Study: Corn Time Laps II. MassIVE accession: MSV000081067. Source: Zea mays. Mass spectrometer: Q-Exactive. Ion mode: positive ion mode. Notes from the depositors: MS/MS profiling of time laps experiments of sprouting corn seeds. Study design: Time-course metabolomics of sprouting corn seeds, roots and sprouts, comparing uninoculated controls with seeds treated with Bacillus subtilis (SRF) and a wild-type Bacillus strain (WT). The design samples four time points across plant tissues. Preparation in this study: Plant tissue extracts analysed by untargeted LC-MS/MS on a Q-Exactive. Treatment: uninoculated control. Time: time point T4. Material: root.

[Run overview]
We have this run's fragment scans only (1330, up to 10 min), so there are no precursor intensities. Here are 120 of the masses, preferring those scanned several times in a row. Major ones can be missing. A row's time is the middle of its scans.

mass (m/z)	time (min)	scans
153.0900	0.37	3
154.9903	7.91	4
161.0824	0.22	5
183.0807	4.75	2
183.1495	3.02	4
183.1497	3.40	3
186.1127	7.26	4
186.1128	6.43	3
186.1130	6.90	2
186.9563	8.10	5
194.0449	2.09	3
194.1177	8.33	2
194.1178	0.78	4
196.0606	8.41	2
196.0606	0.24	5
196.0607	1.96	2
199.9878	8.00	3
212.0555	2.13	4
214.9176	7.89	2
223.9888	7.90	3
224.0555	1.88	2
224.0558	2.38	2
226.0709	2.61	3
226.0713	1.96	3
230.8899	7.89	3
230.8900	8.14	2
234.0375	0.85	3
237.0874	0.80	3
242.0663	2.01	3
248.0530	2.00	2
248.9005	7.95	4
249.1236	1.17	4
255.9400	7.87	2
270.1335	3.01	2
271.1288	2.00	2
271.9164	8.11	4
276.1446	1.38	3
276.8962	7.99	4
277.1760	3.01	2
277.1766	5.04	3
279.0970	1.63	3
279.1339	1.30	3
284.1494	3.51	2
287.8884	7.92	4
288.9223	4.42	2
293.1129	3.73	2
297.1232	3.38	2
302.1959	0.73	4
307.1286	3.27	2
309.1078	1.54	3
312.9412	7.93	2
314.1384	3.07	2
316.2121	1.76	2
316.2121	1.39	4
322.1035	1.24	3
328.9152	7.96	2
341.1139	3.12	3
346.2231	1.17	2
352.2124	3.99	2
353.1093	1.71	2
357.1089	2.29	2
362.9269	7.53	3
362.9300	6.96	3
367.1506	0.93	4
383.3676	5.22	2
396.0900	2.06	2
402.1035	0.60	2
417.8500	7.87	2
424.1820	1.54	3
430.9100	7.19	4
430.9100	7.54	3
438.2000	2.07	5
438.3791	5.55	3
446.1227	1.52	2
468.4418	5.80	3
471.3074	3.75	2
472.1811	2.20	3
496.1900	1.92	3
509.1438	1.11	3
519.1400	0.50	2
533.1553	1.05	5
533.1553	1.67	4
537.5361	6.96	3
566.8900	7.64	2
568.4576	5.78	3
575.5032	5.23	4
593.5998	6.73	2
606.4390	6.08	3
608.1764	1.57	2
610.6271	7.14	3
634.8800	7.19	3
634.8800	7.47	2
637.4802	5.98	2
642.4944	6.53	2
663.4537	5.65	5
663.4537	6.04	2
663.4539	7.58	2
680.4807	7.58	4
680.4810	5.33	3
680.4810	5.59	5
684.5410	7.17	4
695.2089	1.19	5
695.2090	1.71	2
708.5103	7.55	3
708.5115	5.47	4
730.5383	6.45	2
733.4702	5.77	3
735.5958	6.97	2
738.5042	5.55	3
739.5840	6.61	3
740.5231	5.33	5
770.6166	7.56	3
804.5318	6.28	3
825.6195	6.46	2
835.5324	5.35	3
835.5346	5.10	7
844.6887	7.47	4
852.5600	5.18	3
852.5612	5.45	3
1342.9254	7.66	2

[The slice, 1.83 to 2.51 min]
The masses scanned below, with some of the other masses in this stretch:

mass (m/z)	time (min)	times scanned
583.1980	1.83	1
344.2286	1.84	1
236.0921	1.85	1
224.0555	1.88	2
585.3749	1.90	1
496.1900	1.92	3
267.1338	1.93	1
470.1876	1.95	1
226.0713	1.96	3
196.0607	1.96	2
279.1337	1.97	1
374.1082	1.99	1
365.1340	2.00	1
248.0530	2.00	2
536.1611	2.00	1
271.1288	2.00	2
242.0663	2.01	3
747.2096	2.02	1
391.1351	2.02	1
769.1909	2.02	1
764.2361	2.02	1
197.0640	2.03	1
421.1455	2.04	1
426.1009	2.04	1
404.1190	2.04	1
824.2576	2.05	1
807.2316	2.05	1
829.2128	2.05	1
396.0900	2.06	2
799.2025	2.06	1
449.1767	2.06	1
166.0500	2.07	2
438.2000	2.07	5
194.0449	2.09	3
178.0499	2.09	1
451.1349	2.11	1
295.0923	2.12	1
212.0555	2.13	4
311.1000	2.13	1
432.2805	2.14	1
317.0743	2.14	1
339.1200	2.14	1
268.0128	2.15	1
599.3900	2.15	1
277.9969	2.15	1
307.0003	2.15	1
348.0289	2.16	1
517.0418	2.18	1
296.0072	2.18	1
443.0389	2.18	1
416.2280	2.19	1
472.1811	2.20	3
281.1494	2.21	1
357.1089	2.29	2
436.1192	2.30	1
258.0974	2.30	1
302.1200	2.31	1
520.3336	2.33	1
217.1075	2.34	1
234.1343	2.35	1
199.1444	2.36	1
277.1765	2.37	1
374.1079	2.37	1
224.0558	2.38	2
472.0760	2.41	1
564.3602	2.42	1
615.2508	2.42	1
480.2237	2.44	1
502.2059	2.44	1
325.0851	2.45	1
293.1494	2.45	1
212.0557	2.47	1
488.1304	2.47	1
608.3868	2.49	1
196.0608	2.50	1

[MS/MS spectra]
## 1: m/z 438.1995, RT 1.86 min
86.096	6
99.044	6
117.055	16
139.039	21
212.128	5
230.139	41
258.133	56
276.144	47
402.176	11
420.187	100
The ion is C18H32NO11+. (p = 0.99).
Peak assignments: 86.096 = C5H12N+ | 99.044 = C5H7O2+ | 117.055 = C5H9O3+ | 139.039 = C7H7O3+ | 212.128 = C11H18NO3+ | 230.139 = C11H20NO4+ | 258.133 = C12H20NO5+ loss of C6H12O6 | 276.144 = C12H22NO6+ loss of C6H10O5 | 402.176 = C18H28NO9+ loss of 2 H2O | 420.187 = C18H30NO10+ loss of H2O

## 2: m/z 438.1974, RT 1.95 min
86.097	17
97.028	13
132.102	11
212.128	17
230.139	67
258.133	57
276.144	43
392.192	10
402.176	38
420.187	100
The ion is C18H32NO11+. (p = 0.99).
Peak assignments: 86.097 = C5H12N+ | 97.028 = C5H5O2+ | 132.102 = C6H14NO2+ | 212.128 = C11H18NO3+ | 230.139 = C11H20NO4+ | 258.133 = C12H20NO5+ loss of C6H12O6 | 276.144 = C12H22NO6+ loss of C6H10O5 | 392.192 = C17H30NO9+ loss of CH2O2 | 402.176 = C18H28NO9+ loss of 2 H2O | 420.187 = C18H30NO10+ loss of H2O

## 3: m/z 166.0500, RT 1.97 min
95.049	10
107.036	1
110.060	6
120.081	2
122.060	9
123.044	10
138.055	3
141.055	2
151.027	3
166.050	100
[M+H]+ of C8H7NO3. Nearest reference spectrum Coixol, O(C)c1ccc2[nH]c(=O)oc2c1; the fit is partial, so an isomer is as likely. Class: Organoheterocyclic compounds > Benzoxazoles.
Peak assignments: 95.049 = C6H7O+ loss of C2HNO2 | 110.060 = C6H8NO+ loss of C2O2 | 122.060 = C7H8NO+ loss of CO2 | 123.044 = C7H7O2+ loss of HNCO | 138.055 = C7H8NO2+ loss of CO | 151.027 = C7H5NO3+• | 166.050 = precursor

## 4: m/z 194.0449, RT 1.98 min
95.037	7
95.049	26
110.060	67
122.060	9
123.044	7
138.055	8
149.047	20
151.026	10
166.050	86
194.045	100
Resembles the [M+H]+ spectrum of Coixol (COc1ccc2[nH]c(=O)oc2c1, m/z 166.0499); the precursor differs by +CO. That gives C9H7NO4 ([M+H]+). The link is tentative.
Peak assignments: 95.049 = C6H7O+ loss of C3HNO3 | 110.060 = C6H8NO+ loss of C3O3 | 122.060 = C7H8NO+ loss of C2O3 | 123.044 = C7H7O2+ loss of C2HNO2 | 138.055 = C7H8NO2+ loss of C2O2 | 151.026 = C7H5NO3+• | 166.050 = C8H8NO3+ loss of CO | 194.045 = precursor

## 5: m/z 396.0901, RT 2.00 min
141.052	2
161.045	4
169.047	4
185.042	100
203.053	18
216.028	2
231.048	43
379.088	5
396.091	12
[M+Na]+ of C15H19NO10; probably DIMBOA + O-Hex, COc1ccc2c(c1)OC(OC1OC(CO)C(O)C(O)C1O)C(=O)N2O or a near isomer. (p = 0.86).
Peak assignments: 185.042 = C6H10NaO5+ | 203.053 = C6H12NaO6+ loss of C9H7NO4 | 231.048 = C7H12NaO7+ loss of C8H7NO3 | 396.091 = precursor

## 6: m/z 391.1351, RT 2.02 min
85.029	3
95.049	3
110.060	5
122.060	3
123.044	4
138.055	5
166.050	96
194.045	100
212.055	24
Appears at about the same time as scan 5, and together they fit one molecule, C15H19NO10, as [M+Na]+ there and [M+NH4]+ here. [M+NH4]+ of C15H19NO10; probably DIMBOA + O-Hex, COc1ccc2c(c1)OC(OC1OC(CO)C(O)C(O)C1O)C(=O)N2O or a near isomer. (p = 0.90). Likely class: Organooxygen compounds.
Peak assignments: 110.060 = C6H8NO+ | 123.044 = C7H7O2+ | 138.055 = C7H8NO2+ | 166.050 = C8H8NO3+ | 194.045 = C9H8NO4+ loss of C6H15NO6 | 212.055 = C9H10NO5+ loss of C6H13NO5

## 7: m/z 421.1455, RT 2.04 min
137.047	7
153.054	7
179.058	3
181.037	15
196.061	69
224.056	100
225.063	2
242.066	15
[M+NH4]+ of C16H21NO11; probably COc1ccc2c(c1OC)OC(OC1OC(CO)C(O)C(O)C1O)C(=O)N2O or a near isomer. (p = 0.72). Likely class: Organooxygen compounds.
Peak assignments: 153.054 = C8H9O3+ | 181.037 = C8H7NO4+• | 196.061 = C9H10NO4+ | 224.056 = C10H10NO5+ loss of C6H15NO6 | 242.066 = C10H12NO6+ loss of C6H13NO5

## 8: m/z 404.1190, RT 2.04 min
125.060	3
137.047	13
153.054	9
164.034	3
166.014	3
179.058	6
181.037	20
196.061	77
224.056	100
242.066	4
Elutes with scan 7, and together they fit one molecule, C16H21NO11, as [M+NH4]+ there and [M+H]+ here. The ion is then C16H22NO11+.
Peak assignments: 137.047 = C7H7NO2+• | 153.054 = C8H9O3+ | 181.037 = C8H7NO4+• | 196.061 = C9H10NO4+ | 224.056 = C10H10NO5+ loss of C6H12O6 | 242.066 = C10H12NO6+ loss of C6H10O5

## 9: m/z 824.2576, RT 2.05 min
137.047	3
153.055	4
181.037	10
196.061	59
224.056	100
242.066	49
Appears at about the same time as scan 7, and together they fit one molecule, C16H21NO11, as [M+NH4]+ there and [2M+NH4]+ here. The ion is then C32H46N3O22+.
Peak assignments: 181.037 = C8H7NO4+• | 196.061 = C9H10NO4+ | 224.056 = C10H10NO5+ | 242.066 = C10H12NO6+

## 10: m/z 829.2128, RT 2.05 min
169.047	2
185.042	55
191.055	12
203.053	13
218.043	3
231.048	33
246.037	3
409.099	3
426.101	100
Elutes with scan 7, and the two masses fit one molecule, C16H21NO11, as [M+NH4]+ there and [2M+Na]+ here. That would make the ion C32H42N2NaO22+.
Peak assignments: 185.042 = C6H10NaO5+ | 191.055 = C7H11O6+ | 203.053 = C6H12NaO6+ | 231.048 = C7H12NaO7+ | 426.101 = C16H21NNaO11+

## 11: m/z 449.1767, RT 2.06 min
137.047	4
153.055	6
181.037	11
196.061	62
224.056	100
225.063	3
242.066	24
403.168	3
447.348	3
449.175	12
C18H29N2O11+; most likely C18H25NO11 as [M+NH4]+. No structure assigned. (p = 0.76).
Peak assignments: 153.055 = C8H9O3+ | 181.037 = C8H7NO4+• | 196.061 = C9H10NO4+ | 224.056 = C10H10NO5+ | 242.066 = C10H12NO6+ | 449.175 = precursor

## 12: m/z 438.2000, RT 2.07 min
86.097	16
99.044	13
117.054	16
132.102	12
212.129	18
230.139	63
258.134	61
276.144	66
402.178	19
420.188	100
The ion is C18H32NO11+. (p = 0.99).
Peak assignments: 86.097 = C5H12N+ | 99.044 = C5H7O2+ | 117.054 = C5H9O3+ | 132.102 = C6H14NO2+ | 212.129 = C11H18NO3+ | 230.139 = C11H20NO4+ | 258.134 = C12H20NO5+ loss of C6H12O6 | 276.144 = C12H22NO6+ loss of C6H10O5 | 420.188 = C18H30NO10+ loss of H2O

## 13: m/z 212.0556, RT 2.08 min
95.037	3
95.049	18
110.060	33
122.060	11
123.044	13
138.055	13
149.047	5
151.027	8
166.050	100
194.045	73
The ion is C9H10NO5+. (p = 1.00). Likely class: Benzoxazines.
Peak assignments: 95.049 = C6H7O+ loss of C3H3NO4 | 110.060 = C6H8NO+ loss of C3H2O4 | 122.060 = C7H8NO+ loss of C2H2O4 | 123.044 = C7H7O2+ loss of C2H3NO3 | 138.055 = C7H8NO2+ loss of C2H2O3 | 166.050 = C8H8NO3+ loss of CH2O2 | 194.045 = C9H8NO4+ loss of H2O

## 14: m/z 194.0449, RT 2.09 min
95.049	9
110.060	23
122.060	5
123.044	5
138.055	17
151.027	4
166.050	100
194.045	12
The ion is C9H8NO4+. (p = 1.00).
Peak assignments: 95.049 = C6H7O+ loss of C3HNO3 | 110.060 = C6H8NO+ loss of C3O3 | 122.060 = C7H8NO+ loss of C2O3 | 123.044 = C7H7O2+ loss of C2HNO2 | 138.055 = C7H8NO2+ loss of C2O2 | 166.050 = C8H8NO3+ loss of CO | 194.045 = precursor

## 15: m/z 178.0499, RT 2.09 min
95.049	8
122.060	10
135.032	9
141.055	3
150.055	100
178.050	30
The ion is C9H8NO3+. (p = 1.00).
Peak assignments: 95.049 = C6H7O+ loss of C3HNO2 | 122.060 = C7H8NO+ loss of C2O2 | 150.055 = C8H8NO2+ loss of CO | 178.050 = precursor

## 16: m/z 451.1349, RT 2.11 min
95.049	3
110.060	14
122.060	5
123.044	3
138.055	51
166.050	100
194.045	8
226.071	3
Ion formula probably C20H23N2O10+. (p = 0.72).
Peak assignments: 110.060 = C6H8NO+ | 122.060 = C7H8NO+ | 138.055 = C7H8NO2+ | 166.050 = C8H8NO3+ | 194.045 = C9H8NO4+

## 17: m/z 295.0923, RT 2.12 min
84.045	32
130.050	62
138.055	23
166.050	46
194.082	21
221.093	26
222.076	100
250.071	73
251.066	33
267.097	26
Ion formula probably C13H15N2O6+. (p = 0.63).
Peak assignments: 84.045 = C4H6NO+ | 130.050 = C5H8NO3+ loss of C8H7NO3 | 138.055 = C7H8NO2+ loss of C6H7NO4 | 166.050 = C8H8NO3+ loss of C5H7NO3 | 194.082 = C10H12NO3+ loss of C3H3NO3 | 221.093 = C11H13N2O3+ loss of C2H2O3 | 222.076 = C11H12NO4+ loss of C2H3NO2 | 250.071 = C12H12NO5+ loss of CH3NO | 251.066 = C11H11N2O5+ loss of C2H4O | 267.097 = C12H15N2O5+ loss of CO

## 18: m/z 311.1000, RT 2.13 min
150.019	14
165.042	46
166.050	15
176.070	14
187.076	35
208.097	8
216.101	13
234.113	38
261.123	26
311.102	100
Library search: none. Ranked ion formulas (unconfirmed): C10H20N2O7P+ 0.08. Precursor loses C6H10O4 to 165.042.

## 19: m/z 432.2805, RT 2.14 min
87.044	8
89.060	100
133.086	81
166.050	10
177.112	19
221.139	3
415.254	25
[M+NH4]+ of C18H38O10, probably Nonaethylene glycol, OCCOCCOCCOCCOCCOCCOCCOCCOCCO. (p = 0.88). Likely class: Organooxygen compounds.
Peak assignments: 87.044 = C4H7O2+ | 89.060 = C4H9O2+ (*CCOCCO) | 133.086 = C6H13O3+ (*CCOCCOCCO) | 166.050 = C8H8NO3+ | 177.112 = C8H17O4+ (*CCOCCOCCOCCO) | 415.254 = C18H39O10+ loss of NH3
Chance of each structure for C18H38O10 [M+NH4]+: Nonaethylene glycol, OCCOCCOCCOCCOCCOCCOCCOCCOCCO 0.88 | something else 0.12

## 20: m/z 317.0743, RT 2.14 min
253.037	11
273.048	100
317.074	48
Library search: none. Ranked ion formulas (unconfirmed): C13H12F3N2O4+ 0.24.

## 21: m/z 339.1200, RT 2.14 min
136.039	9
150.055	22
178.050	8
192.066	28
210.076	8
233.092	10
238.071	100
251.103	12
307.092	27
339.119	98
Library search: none. Ranked ion formulas (unconfirmed): C15H19N2O7+ 0.31.

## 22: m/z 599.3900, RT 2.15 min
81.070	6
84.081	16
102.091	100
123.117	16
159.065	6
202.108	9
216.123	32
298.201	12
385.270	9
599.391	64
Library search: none. Ranked ion formulas (unconfirmed): C31H55N2O9+ 0.64. Assuming C31H55N2O9+: peaks explained: 385.270 C20H37N2O5+, 298.201 C16H28NO4+, 216.123 C10H18NO4+, 202.108 C9H16NO4+, 159.065 C7H11O4+, 123.117 C9H15+, 102.091 C5H12NO+, 84.081 C5H10N+, 81.070 C6H9+.

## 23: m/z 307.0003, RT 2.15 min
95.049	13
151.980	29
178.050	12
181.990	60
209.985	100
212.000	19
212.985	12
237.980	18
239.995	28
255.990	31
Probably not a sample metabolite as such: iron adduct ion, FeC11H11N2O5+. (p = 0.84)

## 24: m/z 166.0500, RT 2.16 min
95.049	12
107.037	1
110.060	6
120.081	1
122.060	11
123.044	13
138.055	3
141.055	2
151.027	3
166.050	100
Level 3: C8H7NO3 | [M+H]+ | Coixol or isomer | COc1ccc2[nH]c(=O)oc2c1. Belongs to Benzoxazoles.
Peak assignments: 95.049 = C6H7O+ loss of C2HNO2 | 110.060 = C6H8NO+ loss of C2O2 | 122.060 = C7H8NO+ loss of CO2 | 123.044 = C7H7O2+ loss of HNCO | 138.055 = C7H8NO2+ loss of CO | 151.027 = C7H5NO3+• | 166.050 = precursor

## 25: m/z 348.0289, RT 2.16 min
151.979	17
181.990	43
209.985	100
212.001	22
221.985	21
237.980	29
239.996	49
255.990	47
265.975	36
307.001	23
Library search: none. Ranked ion formulas (unconfirmed): C14H10N3O6S+ 0.64. The first would be C14H9N3O6S as [M+H]+. Assuming C14H10N3O6S+: assigned ions: 307.001 C12H7N2O6S+, 255.990 C9H6NO6S+, 239.996 C9H6NO5S+, 212.001 C8H6NO4S+, 181.990 C7H4NO3S+.

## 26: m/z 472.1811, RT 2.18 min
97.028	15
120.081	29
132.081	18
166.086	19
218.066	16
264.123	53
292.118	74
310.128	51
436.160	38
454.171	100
The ion is C21H30NO11+. (p = 0.94).
Peak assignments: 97.028 = C5H5O2+ | 120.081 = C8H10N+ | 132.081 = C9H10N+ | 166.086 = C9H12NO2+ | 218.066 = C8H12NO6+ | 264.123 = C14H18NO4+ | 292.118 = C15H18NO5+ loss of C6H12O6 | 310.128 = C15H20NO6+ loss of C6H10O5 | 436.160 = C21H26NO9+ loss of 2 H2O | 454.171 = C21H28NO10+ loss of H2O

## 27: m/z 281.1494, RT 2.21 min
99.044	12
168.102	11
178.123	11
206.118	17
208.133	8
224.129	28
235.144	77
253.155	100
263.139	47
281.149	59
C14H21N2O4+; most likely C14H20N2O4 as [M+H]+. No structure assigned. (p = 0.74).
Peak assignments: 99.044 = C5H7O2+ loss of C9H14N2O2 | 168.102 = C9H14NO2+ loss of C5H7NO2 | 178.123 = C11H16NO+ loss of C3H5NO3 | 206.118 = C12H16NO2+ loss of C2H5NO2 | 208.133 = C12H18NO2+ loss of C2H3NO2 | 224.129 = C12H18NO3+ loss of C2H3NO | 235.144 = C13H19N2O2+ loss of CH2O2 | 253.155 = C13H21N2O3+ loss of CO | 263.139 = C14H19N2O3+ loss of H2O | 281.149 = precursor

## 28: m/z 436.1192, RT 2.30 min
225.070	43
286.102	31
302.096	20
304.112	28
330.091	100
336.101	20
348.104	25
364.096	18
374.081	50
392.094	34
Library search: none. Ranked ion formulas (unconfirmed): C24H19FNO6+ 0.41.

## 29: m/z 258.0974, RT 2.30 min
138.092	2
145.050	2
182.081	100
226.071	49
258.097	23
Ion formula probably C11H16NO6+. (p = 0.63).
Peak assignments: 182.081 = C9H12NO3+ loss of C2H4O3 | 226.071 = C10H12NO5+ loss of CH4O | 258.097 = precursor

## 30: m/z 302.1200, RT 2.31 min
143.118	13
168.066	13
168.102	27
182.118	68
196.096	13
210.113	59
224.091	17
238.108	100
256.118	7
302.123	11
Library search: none. Formula: undetermined.

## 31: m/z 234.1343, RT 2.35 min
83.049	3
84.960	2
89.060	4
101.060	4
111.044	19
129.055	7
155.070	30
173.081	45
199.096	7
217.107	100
The ion is C10H20NO5+. (p = 1.00).
Peak assignments: 101.060 = C5H9O2+ loss of C5H11NO3 | 111.044 = C6H7O2+ | 129.055 = C6H9O3+ loss of C4H11NO2 | 155.070 = C8H11O3+ | 173.081 = C8H13O4+ loss of C2H7NO | 199.096 = C10H15O4+ loss of H2O + NH3 | 217.107 = C10H17O5+ loss of NH3

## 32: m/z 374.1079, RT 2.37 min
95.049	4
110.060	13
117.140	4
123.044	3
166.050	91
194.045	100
The ion is C15H20NO10+. (p = 1.00). Likely class: Organooxygen compounds.
Peak assignments: 110.060 = C6H8NO+ | 166.050 = C8H8NO3+ | 194.045 = C9H8NO4+ loss of C6H12O6

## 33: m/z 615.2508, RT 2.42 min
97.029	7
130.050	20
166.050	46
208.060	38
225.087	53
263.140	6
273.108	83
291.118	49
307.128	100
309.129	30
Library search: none. Ranked ion formulas (unconfirmed): C26H39N4O13+ 0.12. Small ions: 130.050 C5H8NO3+, 97.029 C5H5O2+.

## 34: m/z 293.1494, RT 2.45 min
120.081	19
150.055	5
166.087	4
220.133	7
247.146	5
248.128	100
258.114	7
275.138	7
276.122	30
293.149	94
Tentatively Bripiodionen, CC(C)C1OC(=C2C(=O)C(CC(N)=O)N=C2O)C=CC1C (C15H20N2O4, [M+H]+). (p = 0.64). Likely class: Carboxylic acids and derivatives.
Peak assignments: 120.081 = C8H10N+ loss of C7H11NO4 | 150.055 = C8H8NO2+ loss of C7H13NO2 | 166.087 = C9H12NO2+ loss of C6H9NO2 | 220.133 = C13H18NO2+ loss of C2H3NO2 | 248.128 = C14H18NO3+ loss of CH3NO | 258.114 = C15H16NO3+ loss of H2O + NH3 | 275.138 = C15H19N2O3+ loss of H2O | 276.122 = C15H18NO4+ loss of NH3 | 293.149 = precursor
Chance of each structure for C15H20N2O4 [M+H]+: Bripiodionen, CC(C)C1OC(=C2C(=O)C(CC(N)=O)N=C2O)C=CC1C 0.64 | something else 0.36

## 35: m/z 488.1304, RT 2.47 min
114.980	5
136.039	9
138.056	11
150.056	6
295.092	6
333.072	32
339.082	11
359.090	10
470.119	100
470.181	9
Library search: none. Ranked ion formulas (unconfirmed): C22H22N3O10+ 0.75. The first would be C22H21N3O10 as [M+H]+. Assuming C22H22N3O10+: fragments: 470.119 C22H20N3O9+, 339.082 C14H15N2O8+, 333.072 C15H13N2O7+, 295.092 C13H15N2O6+, 150.056 C8H8NO2+, 138.056 C7H8NO2+, 136.039 C7H6NO2+. Precursor loses H2O to 470.119.

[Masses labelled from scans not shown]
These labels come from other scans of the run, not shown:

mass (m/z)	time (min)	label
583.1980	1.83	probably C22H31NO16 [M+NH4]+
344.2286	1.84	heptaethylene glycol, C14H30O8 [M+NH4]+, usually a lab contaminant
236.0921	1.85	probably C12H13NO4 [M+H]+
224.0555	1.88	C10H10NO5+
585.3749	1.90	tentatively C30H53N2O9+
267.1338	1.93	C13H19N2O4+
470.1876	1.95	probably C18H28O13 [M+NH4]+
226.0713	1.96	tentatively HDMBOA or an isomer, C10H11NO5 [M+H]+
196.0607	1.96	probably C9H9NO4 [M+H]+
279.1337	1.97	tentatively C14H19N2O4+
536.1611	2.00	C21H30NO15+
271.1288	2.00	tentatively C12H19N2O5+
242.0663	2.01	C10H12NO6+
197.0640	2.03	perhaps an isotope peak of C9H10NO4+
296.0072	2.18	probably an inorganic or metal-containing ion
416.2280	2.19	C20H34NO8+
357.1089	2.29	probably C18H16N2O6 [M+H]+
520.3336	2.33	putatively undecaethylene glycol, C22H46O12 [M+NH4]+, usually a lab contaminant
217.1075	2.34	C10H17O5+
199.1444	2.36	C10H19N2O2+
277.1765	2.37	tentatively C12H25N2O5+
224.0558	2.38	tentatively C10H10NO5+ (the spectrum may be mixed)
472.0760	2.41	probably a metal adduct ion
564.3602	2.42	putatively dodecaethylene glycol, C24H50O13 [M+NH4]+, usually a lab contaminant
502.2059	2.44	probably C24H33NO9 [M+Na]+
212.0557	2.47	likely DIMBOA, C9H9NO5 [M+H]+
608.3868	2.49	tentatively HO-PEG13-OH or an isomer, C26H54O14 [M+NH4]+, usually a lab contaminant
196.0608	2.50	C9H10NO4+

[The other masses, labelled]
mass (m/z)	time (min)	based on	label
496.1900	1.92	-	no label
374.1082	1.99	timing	probably [M+H]+ of the molecule that gives 391.1351 (likely DIMBOA + O-Hex or an isomer)
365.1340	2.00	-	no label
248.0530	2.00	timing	probably [M+Na]+ of the molecule that gives 226.0713 (tentatively HDMBOA or an isomer)
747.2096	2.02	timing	probably [2M+H]+ of the molecule that gives 391.1351 (likely DIMBOA + O-Hex or an isomer)
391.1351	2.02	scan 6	likely DIMBOA + O-Hex or an isomer, C15H19NO10 [M+NH4]+
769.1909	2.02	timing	probably [2M+Na]+ of the molecule that gives 391.1351 (likely DIMBOA + O-Hex or an isomer)
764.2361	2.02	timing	probably [2M+NH4]+ of the molecule that gives 391.1351 (likely DIMBOA + O-Hex or an isomer)
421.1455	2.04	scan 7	likely COc1ccc2c(c1OC)OC(OC1OC(CO)C(O)C(O)C1O)C(=O)N2O or an isomer, C16H21NO11 [M+NH4]+
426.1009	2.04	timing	probably [M+Na]+ of the molecule that gives 421.1455 (C16H21NO11)
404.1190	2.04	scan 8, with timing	probably [M+H]+ of the molecule that gives 421.1455 (C16H21NO11)
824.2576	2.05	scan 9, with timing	probably [2M+NH4]+ of the molecule that gives 421.1455 (C16H21NO11)
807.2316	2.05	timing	probably [2M+H]+ of the molecule that gives 421.1455 (C16H21NO11)
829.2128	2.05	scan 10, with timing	probably [2M+Na]+ of the molecule that gives 421.1455 (C16H21NO11)
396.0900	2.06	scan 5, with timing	probably [M+Na]+ of the molecule that gives 391.1351 (likely DIMBOA + O-Hex or an isomer)
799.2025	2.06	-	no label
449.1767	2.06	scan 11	probably C18H25NO11 [M+NH4]+
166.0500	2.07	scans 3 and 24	tentatively Coixol or an isomer, C8H7NO3 [M+H]+
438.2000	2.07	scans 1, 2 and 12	C18H32NO11+
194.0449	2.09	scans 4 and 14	probably C9H7NO4 [M+H]+
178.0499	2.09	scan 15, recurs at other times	C9H8NO3+ (perhaps background, or a peak's tail)
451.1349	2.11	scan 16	tentatively C20H23N2O10+
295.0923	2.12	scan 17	tentatively C13H15N2O6+
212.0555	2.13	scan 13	C9H10NO5+
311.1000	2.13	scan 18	no label
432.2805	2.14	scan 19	likely Nonaethylene glycol, C18H38O10 [M+NH4]+, usually a lab contaminant
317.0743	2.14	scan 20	no label
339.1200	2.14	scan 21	no label
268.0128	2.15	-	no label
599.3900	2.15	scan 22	no label
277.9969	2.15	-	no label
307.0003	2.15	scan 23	probably an iron adduct ion
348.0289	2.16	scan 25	no label
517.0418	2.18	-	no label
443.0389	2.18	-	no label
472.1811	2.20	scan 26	C21H30NO11+
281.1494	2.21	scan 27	probably C14H20N2O4 [M+H]+
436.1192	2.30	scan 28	no label
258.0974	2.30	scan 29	tentatively C11H16NO6+
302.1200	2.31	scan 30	no label
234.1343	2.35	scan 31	C10H20NO5+
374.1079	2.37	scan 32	C15H20NO10+
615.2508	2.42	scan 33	no label
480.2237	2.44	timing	probably [M+H]+ of the molecule that gives 502.2059 (C24H33NO9)
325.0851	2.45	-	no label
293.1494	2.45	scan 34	tentatively Bripiodionen, C15H20N2O4 [M+H]+
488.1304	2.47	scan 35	no label

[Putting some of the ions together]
- At 1.96 min, 2 masses probably come from one molecule, tentatively HDMBOA or an isomer (C10H11NO5): 226.0713 [M+H]+ and 248.0530 [M+Na]+.
- At 2.02 min, 6 masses probably come from one molecule, likely DIMBOA + O-Hex or an isomer (C15H19NO10): 391.1351 [M+NH4]+, 374.1082 [M+H]+, 396.0900 [M+Na]+, 747.2096 [2M+H]+, 769.1909 [2M+Na]+ and 764.2361 [2M+NH4]+.
- At 2.04 min, 6 masses probably come from one molecule, likely COc1ccc2c(c1OC)OC(OC1OC(CO)C(O)C(O)C1O)C(=O)N2O or an isomer (C16H21NO11): 421.1455 [M+NH4]+, 404.1190 [M+H]+, 426.1009 [M+Na]+, 807.2316 [2M+H]+, 829.2128 [2M+Na]+ and 824.2576 [2M+NH4]+.
- At 2.44 min, 2 masses probably come from one molecule, C24H33NO9: 502.2059 [M+Na]+ and 480.2237 [M+H]+.